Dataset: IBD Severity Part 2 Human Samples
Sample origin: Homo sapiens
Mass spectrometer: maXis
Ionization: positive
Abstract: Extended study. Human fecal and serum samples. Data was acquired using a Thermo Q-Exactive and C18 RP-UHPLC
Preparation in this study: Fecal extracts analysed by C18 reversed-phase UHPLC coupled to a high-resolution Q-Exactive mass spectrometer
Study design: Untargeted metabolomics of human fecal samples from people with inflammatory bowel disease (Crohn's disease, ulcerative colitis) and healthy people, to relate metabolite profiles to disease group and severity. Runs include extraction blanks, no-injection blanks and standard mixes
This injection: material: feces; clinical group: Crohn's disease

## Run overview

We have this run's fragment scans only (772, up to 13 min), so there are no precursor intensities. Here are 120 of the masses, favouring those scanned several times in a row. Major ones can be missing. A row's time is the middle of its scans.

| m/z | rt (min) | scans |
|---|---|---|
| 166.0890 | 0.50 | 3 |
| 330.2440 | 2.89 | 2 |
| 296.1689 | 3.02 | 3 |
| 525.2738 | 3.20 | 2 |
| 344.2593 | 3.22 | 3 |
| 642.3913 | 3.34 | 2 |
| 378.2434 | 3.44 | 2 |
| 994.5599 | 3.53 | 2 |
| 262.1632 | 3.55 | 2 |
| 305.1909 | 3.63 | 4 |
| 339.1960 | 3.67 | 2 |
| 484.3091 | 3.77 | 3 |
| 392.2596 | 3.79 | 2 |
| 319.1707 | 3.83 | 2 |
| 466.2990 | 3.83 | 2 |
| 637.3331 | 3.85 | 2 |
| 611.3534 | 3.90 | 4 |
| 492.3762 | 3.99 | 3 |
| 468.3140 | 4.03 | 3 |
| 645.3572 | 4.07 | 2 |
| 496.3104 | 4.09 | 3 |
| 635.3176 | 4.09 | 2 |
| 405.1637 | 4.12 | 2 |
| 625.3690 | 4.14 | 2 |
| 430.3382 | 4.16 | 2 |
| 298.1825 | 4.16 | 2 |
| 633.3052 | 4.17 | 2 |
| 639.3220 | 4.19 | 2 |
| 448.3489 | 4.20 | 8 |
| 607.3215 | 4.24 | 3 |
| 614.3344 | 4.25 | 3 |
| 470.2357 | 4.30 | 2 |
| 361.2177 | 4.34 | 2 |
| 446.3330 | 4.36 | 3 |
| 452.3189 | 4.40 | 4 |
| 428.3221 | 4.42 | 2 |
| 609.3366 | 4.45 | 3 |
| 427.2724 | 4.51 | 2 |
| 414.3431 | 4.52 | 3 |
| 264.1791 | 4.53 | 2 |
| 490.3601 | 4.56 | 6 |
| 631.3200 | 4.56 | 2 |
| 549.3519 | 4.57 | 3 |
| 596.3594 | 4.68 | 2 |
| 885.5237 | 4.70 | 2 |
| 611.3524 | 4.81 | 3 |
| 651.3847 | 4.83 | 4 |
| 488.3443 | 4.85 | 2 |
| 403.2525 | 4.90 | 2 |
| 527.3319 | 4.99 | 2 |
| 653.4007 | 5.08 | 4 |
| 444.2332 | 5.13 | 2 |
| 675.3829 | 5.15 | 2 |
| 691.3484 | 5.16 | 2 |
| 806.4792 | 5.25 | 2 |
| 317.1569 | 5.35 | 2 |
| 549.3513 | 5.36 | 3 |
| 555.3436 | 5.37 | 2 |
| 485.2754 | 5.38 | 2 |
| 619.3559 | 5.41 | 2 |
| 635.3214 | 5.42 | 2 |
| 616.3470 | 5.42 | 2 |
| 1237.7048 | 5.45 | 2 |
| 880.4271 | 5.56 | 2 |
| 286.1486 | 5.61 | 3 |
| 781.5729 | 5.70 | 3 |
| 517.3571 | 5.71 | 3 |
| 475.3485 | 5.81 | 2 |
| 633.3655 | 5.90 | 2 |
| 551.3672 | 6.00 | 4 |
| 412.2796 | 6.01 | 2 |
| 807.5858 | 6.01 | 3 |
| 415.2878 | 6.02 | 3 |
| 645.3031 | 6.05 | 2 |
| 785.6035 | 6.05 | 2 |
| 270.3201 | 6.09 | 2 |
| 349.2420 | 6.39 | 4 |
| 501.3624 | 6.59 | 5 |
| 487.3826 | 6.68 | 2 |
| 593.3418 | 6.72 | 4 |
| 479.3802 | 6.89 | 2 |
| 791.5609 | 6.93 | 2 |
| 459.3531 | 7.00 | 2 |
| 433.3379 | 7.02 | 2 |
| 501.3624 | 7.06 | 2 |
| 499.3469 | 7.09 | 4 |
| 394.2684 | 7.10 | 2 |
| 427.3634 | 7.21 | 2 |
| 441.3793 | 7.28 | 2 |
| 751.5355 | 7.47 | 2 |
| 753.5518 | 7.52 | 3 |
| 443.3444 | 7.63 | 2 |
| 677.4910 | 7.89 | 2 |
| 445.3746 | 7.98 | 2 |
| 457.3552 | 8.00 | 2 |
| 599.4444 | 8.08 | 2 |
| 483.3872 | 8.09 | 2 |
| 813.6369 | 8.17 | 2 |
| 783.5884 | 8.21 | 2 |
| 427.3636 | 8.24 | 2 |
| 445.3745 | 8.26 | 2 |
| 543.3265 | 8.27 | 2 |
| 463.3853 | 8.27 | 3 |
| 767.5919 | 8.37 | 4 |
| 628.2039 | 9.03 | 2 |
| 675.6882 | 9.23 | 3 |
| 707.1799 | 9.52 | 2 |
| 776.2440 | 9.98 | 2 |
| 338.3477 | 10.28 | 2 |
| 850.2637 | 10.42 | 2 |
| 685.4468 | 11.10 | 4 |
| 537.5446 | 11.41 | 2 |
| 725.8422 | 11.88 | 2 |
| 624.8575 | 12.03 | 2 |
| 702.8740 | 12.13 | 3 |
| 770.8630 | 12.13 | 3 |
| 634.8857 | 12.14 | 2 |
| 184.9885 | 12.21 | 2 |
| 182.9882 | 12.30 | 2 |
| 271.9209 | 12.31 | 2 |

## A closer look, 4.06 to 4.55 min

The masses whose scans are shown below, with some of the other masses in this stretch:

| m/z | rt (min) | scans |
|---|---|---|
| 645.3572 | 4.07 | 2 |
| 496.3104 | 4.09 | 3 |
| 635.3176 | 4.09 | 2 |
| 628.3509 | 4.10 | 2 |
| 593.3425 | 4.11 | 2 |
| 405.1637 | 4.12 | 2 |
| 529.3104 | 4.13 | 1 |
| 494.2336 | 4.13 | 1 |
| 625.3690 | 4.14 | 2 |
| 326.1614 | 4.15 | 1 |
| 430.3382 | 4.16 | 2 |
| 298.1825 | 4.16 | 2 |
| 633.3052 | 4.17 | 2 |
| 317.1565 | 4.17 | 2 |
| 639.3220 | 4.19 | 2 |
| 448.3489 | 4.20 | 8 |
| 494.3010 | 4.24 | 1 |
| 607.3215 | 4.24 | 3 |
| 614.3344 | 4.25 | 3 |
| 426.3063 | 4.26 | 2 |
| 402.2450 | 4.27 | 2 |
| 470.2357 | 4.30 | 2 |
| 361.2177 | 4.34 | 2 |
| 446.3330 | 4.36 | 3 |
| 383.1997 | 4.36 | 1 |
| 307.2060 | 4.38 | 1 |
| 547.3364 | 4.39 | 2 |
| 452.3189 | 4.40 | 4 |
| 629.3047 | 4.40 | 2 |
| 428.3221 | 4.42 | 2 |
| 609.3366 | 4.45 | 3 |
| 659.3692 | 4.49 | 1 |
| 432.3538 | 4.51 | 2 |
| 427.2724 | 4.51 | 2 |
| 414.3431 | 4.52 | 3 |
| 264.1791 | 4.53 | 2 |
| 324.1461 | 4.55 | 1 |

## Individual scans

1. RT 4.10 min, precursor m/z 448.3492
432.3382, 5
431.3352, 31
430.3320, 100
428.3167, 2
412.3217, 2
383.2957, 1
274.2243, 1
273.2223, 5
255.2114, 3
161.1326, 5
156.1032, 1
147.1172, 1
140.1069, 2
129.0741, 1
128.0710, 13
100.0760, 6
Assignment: The ion is C27H46NO4+. This scan alone may not settle the call. Confidence 0.95.
Peaks:
- m/z 430.3320 C27H44NO3+ (H2O lost)
- m/z 273.2223 C19H29O+
- m/z 161.1326 C12H17+
- m/z 128.0710 C6H10NO2+
- m/z 100.0760 C5H10NO+

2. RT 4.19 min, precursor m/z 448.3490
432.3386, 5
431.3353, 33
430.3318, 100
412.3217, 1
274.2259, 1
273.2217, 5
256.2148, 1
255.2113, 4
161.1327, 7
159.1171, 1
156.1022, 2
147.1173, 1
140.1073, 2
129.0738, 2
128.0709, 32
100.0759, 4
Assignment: The ion is C27H46NO4+. Confidence 0.95. Likely class: Steroids and steroid derivatives. This scan alone may not settle the call.
Peaks:
- m/z 430.3318 C27H44NO3+ (H2O lost)
- m/z 273.2217 C19H29O+
- m/z 161.1327 C12H17+
- m/z 128.0709 C6H10NO2+

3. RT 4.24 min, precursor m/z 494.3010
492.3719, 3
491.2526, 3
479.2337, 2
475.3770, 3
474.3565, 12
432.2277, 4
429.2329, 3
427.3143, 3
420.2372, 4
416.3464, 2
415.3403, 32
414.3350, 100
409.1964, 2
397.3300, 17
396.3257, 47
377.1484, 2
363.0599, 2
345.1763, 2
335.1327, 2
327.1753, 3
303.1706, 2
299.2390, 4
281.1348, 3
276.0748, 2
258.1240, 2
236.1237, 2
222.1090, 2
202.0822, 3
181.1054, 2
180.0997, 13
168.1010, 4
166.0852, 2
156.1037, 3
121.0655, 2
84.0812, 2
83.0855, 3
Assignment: Ion C27H44NO5S+, likely [M+H]+ of C27H43NO5S; structure open. Confidence 0.78.
Peaks:
- m/z 414.3350 C27H44NO2+ (SO3 lost)
- m/z 396.3257 C27H42NO+ (H2O4S lost)
- m/z 180.0997 C10H14NO2+
- m/z 168.1010 C9H14NO2+

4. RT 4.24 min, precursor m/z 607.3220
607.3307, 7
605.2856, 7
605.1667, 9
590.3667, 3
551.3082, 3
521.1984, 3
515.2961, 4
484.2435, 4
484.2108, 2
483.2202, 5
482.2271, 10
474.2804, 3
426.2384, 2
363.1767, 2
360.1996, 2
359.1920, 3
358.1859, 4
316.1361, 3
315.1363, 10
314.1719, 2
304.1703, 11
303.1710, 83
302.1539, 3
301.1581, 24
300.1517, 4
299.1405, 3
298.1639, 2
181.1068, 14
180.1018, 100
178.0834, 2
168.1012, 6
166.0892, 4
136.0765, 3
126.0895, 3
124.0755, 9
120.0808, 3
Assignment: Ion C33H43N4O7+, likely [M+H]+ of C33H42N4O7; structure open. Confidence 0.85. Likely class: Tetrapyrroles and derivatives.
Peaks:
- m/z 315.1363 C22H19O2+
- m/z 301.1581 C22H21O+
- m/z 180.1018 C10H14NO2+
- m/z 168.1012 C9H14NO2+
- m/z 124.0755 C7H10NO+

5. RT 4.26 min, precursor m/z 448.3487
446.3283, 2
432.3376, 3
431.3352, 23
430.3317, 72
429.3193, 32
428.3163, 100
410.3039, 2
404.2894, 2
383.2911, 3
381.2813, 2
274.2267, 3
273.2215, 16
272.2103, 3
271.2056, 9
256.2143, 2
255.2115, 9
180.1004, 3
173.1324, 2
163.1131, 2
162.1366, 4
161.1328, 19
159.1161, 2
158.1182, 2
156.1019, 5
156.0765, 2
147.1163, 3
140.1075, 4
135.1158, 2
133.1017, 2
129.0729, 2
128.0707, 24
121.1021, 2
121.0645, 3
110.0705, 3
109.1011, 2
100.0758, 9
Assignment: The ion is C27H46NO4+.

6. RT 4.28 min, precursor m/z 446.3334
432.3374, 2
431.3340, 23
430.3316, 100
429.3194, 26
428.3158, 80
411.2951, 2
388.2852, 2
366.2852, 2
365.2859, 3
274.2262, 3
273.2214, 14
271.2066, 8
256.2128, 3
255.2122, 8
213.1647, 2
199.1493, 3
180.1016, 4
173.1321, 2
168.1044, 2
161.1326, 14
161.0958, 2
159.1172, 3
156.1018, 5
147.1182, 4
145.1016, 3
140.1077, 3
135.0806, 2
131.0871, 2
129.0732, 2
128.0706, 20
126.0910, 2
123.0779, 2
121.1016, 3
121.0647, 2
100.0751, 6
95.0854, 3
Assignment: Ion formula probably C27H44NO4+. This scan alone may not settle the call.

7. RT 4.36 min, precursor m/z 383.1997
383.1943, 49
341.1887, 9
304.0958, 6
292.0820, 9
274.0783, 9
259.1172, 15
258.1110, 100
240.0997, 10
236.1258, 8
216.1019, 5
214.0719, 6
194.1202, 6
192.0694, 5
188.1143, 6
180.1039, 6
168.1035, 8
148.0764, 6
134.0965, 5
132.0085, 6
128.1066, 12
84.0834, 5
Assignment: Ion C20H28N2NaO4+, likely [M+Na]+ of C20H28N2O4; structure open. Another ion of the same compound would help confirm this. Confidence 0.88.
Peaks:
- m/z 383.1943 C20H28N2NaO4+ (precursor)
- m/z 216.1019 C13H14NO2+
- m/z 148.0764 C9H10NO+
- m/z 134.0965 C9H12N+
- m/z 128.1066 C7H14NO+

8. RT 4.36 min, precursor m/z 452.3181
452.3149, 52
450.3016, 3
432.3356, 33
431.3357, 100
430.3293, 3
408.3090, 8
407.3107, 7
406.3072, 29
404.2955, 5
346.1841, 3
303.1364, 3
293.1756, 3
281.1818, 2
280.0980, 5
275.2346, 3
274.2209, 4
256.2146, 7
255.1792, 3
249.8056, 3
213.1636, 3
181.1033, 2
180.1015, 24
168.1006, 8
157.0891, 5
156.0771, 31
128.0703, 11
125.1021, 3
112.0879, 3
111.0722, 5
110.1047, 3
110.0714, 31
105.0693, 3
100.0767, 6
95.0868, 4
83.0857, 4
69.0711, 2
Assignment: Ion formula probably C24H42N3O5+. This scan alone may not settle the call.

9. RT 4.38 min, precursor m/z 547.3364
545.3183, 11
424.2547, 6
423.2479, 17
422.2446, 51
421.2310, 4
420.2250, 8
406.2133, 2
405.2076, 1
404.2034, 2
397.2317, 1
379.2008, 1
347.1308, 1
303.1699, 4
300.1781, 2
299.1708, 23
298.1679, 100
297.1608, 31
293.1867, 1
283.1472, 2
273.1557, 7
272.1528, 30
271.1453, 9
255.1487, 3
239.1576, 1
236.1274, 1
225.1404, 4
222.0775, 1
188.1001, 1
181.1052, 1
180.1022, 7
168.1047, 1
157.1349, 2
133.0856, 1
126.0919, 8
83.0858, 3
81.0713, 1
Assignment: Ion formula probably C32H43N4O4+. This scan alone may not settle the call. Confidence 0.65.
Peaks:
- m/z 424.2547 C25H34N3O3+
- m/z 180.1022 C10H14NO2+
- m/z 126.0919 C7H12NO+

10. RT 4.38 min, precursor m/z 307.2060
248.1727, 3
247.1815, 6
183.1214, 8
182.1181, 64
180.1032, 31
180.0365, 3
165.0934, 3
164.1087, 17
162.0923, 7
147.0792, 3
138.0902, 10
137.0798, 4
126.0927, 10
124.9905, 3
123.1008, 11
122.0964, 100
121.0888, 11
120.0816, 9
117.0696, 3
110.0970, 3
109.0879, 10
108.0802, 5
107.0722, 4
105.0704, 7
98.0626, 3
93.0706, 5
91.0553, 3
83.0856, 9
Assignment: Ion formula probably C17H27N2O3+. Confidence 0.51.
Peaks:
- m/z 247.1815 C15H23N2O+ (C2H4O2 lost)
- m/z 182.1181 C10H16NO2+
- m/z 162.0923 C10H12NO+
- m/z 138.0902 C8H12NO+
- m/z 122.0964 C8H12N+
- m/z 120.0816 C8H10N+
- m/z 108.0802 C7H10N+
- m/z 105.0704 C8H9+
- m/z 93.0706 C7H9+
- m/z 83.0856 C6H11+

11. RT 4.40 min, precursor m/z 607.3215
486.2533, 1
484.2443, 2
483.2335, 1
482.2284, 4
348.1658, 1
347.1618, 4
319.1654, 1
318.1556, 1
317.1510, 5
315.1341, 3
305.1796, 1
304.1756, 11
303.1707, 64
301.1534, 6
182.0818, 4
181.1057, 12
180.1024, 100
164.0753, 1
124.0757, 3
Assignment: Ion C33H43N4O7+, likely [M+H]+ of C33H42N4O7; structure open. Confidence 0.89. Likely class: Tetrapyrroles and derivatives.
Peaks:
- m/z 301.1534 C17H21N2O3+
- m/z 182.0818 C9H12NO3+
- m/z 180.1024 C10H14NO2+

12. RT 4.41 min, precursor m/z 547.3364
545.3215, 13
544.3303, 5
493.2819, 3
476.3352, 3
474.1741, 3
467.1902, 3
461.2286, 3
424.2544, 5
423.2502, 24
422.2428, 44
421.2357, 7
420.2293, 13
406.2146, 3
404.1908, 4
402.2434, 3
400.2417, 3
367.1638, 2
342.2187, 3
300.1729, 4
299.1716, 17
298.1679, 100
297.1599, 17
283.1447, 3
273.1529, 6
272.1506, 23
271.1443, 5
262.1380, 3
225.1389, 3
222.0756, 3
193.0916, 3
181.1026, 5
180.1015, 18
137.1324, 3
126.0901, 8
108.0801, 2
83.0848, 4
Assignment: Ion formula probably C32H43N4O4+. This scan alone may not settle the call. Confidence 0.53.
Peaks:
- m/z 423.2502 C27H35O4+
- m/z 421.2357 C27H33O4+
- m/z 180.1015 C10H14NO2+
- m/z 126.0901 C7H12NO+
- m/z 83.0848 C6H11+

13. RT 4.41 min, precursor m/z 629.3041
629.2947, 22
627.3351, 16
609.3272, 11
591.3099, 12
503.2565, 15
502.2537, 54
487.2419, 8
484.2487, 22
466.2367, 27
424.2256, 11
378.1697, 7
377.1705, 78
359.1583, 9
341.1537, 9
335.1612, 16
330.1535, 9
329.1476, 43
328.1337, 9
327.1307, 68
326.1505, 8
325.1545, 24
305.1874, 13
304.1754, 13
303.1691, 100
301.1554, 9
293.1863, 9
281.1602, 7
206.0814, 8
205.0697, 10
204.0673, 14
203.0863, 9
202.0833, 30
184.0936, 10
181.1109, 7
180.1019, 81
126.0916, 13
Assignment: Ion C33H42N4NaO7+, likely [M+Na]+ of C33H42N4O7; structure open. Confidence 0.81. Likely class: Tetrapyrroles and derivatives. Another ion of the same compound would help confirm this.
Peaks:
- m/z 629.2947 C33H42N4NaO7+ (precursor)
- m/z 206.0814 C11H12NO3+
- m/z 180.1019 C10H14NO2+
- m/z 126.0916 C7H12NO+

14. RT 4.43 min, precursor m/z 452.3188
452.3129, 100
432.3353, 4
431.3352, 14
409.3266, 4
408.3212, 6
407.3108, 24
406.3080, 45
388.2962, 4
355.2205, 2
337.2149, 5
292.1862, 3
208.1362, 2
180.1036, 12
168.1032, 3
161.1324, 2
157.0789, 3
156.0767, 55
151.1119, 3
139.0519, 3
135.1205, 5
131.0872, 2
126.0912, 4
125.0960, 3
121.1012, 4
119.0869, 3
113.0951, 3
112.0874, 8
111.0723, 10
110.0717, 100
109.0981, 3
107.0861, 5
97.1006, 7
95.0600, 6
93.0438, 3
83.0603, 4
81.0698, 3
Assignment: Ion formula probably C24H42N3O5+. This scan alone may not settle the call. Confidence 0.60.
Peaks:
- m/z 452.3129 C24H42N3O5+ (precursor)
- m/z 408.3212 C23H42N3O3+ (CO2 lost)
- m/z 406.3080 C23H40N3O3+ (CH2O2 lost)
- m/z 388.2962 C23H38N3O2+ (CH2O2 + H2O lost)
- m/z 337.2149 C23H29O2+
- m/z 156.0767 C6H10N3O2+
- m/z 126.0912 C7H12NO+
- m/z 112.0874 C5H10N3+
- m/z 110.0717 C5H8N3+
- m/z 107.0861 C8H11+
- m/z 97.1006 C7H13+
- m/z 95.0600 C5H7N2+

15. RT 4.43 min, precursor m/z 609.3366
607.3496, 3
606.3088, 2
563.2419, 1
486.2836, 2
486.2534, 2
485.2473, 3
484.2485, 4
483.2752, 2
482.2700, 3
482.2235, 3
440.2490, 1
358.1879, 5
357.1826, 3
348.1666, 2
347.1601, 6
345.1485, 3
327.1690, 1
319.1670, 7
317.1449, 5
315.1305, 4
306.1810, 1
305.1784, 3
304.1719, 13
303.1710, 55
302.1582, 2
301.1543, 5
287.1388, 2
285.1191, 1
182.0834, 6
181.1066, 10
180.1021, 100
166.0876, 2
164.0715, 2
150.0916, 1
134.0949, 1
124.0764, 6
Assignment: Ion formula probably C33H45N4O7+. This scan alone may not settle the call. Confidence 0.64.
Structure candidates for C33H44N4O7 [M+H]+, most likely first:
- CCC1=C(C)C(Cc2[nH]c(Cc3[nH]c(CC4NC(=O)C(C)=C4CCO)c(C)c3CCC(=O)O)c(CCC(=O)O)c2C)NC1=O: 10%
- none of these: 90%
Peaks:
- m/z 484.2485 C31H34NO4+
- m/z 180.1021 C10H14NO2+
- m/z 124.0764 C7H10NO+

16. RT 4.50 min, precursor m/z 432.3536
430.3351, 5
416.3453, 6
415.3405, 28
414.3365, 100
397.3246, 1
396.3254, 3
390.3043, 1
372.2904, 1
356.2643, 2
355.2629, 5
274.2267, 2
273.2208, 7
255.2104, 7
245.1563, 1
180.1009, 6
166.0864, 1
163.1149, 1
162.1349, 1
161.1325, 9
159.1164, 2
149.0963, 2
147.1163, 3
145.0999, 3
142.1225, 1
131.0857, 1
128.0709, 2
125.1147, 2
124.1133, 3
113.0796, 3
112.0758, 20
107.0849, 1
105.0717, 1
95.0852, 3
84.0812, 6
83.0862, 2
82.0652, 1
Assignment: [M+H]+ of C27H45NO3; a weak lead is CC1CNC2C(C)C3C(CC4C5CCC6CC(O)CCC6(C)C5CCC43C)OC2(O)C1 or something close to it. Confidence 0.51.
Structure candidates for C27H45NO3 [M+H]+, most likely first:
- CC1CNC2C(C)C3C(CC4C5CCC6CC(O)CCC6(C)C5CCC43C)OC2(O)C1: 35%
- CC1CNC2(CC1O)OC1CC3C4CCC5CC(O)CCC5(C)C4CCC3(C)C1C2C: 6%
- Peimine, CC1CCC2N(C1)CC1C3CC4C(CC(O)C5CC(O)CCC54C)C3CCC1C2(C)O: 3%
- none of these: 56%
Peaks:
- m/z 414.3365 C27H44NO2+ (H2O lost)
- m/z 355.2629 C24H35O2+
- m/z 273.2208 C19H29O+
- m/z 255.2104 C19H27+
- m/z 180.1009 C10H14NO2+
- m/z 161.1325 C12H17+
- m/z 112.0758 C6H10NO+
- m/z 84.0812 C5H10N+

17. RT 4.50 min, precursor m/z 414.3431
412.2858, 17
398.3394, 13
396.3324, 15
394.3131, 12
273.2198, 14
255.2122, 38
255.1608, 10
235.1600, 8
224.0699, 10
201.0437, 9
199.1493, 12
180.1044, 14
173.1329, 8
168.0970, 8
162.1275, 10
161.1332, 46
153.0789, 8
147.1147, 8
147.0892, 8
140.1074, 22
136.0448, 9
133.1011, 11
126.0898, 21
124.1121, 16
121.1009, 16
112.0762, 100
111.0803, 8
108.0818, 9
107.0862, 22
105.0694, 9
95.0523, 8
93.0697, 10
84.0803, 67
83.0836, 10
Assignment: Comes out with scan 16, and the two masses fit one molecule, C27H45NO3, as [M+H]+ there and [M+H-H2O]+ here. That would make the ion C27H44NO2+.
Peaks:
- m/z 273.2198 C19H29O+
- m/z 255.2122 C19H27+
- m/z 199.1493 C15H19+
- m/z 173.1329 C13H17+
- m/z 162.1275 C11H16N+
- m/z 161.1332 C12H17+
- m/z 147.1147 C11H15+
- m/z 140.1074 C8H14NO+
- m/z 133.1011 C10H13+
- m/z 126.0898 C7H12NO+
- m/z 124.1121 C8H14N+
- m/z 121.1009 C9H13+
- m/z 112.0762 C6H10NO+
- m/z 111.0803 C7H11O+
- m/z 108.0818 C7H10N+
- m/z 107.0862 C8H11+
- m/z 105.0694 C8H9+
- m/z 93.0697 C7H9+
- m/z 84.0803 C5H10N+
- m/z 83.0836 C6H11+

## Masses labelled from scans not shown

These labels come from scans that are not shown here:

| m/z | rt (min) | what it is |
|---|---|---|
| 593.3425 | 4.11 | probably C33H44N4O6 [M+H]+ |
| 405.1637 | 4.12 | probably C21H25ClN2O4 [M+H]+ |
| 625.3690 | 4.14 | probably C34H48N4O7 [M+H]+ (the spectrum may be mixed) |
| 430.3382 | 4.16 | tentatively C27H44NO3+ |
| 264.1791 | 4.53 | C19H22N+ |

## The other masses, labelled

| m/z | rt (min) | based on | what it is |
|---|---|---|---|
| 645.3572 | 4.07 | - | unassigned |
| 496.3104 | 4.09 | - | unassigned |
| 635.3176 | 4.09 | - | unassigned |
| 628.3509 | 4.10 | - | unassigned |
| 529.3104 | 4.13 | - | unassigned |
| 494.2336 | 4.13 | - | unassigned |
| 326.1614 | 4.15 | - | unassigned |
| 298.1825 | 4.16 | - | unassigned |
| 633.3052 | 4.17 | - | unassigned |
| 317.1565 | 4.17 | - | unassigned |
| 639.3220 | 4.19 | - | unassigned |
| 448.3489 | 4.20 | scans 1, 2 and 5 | probably C27H46NO4+ |
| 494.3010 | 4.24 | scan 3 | probably C27H43NO5S [M+H]+ |
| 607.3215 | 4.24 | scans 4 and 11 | probably C33H42N4O7 [M+H]+ |
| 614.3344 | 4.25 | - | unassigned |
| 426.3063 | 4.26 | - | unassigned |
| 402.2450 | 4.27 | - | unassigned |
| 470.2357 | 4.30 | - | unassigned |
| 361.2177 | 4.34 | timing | probably [M+H]+ of the molecule that gives 383.1997 (C20H28N2O4) |
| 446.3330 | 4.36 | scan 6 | tentatively C27H44NO4+ |
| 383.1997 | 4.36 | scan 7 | probably C20H28N2O4 [M+Na]+ |
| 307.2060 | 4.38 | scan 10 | tentatively C17H27N2O3+ |
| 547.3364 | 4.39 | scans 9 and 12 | tentatively C32H43N4O4+ |
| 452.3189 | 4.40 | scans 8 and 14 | tentatively C24H42N3O5+ |
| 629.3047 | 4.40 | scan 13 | probably C33H42N4O7 [M+Na]+ |
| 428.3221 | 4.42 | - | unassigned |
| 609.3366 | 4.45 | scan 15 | tentatively C33H45N4O7+ |
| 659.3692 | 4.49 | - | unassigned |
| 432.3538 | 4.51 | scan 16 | tentatively CC1CNC2C(C)C3C(CC4C5CCC6CC(O)CCC6(C)C5CCC43C)OC2(O)C1 or an isomer, C27H45NO3 [M+H]+ |
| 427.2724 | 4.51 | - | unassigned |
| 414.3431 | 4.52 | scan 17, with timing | probably [M+H-H2O]+ of the molecule that gives 432.3538 (C27H45NO3) |
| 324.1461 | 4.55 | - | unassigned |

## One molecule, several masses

- At 4.36 min, 2 masses probably come from one molecule, C20H28N2O4: 383.1997 [M+Na]+ and 361.2177 [M+H]+.
- At 4.51 min, 2 masses probably come from one molecule, tentatively CC1CNC2C(C)C3C(CC4C5CCC6CC(O)CCC6(C)C5CCC43C)OC2(O)C1 or an isomer (C27H45NO3): 432.3538 [M+H]+ and 414.3431 [M+H-H2O]+.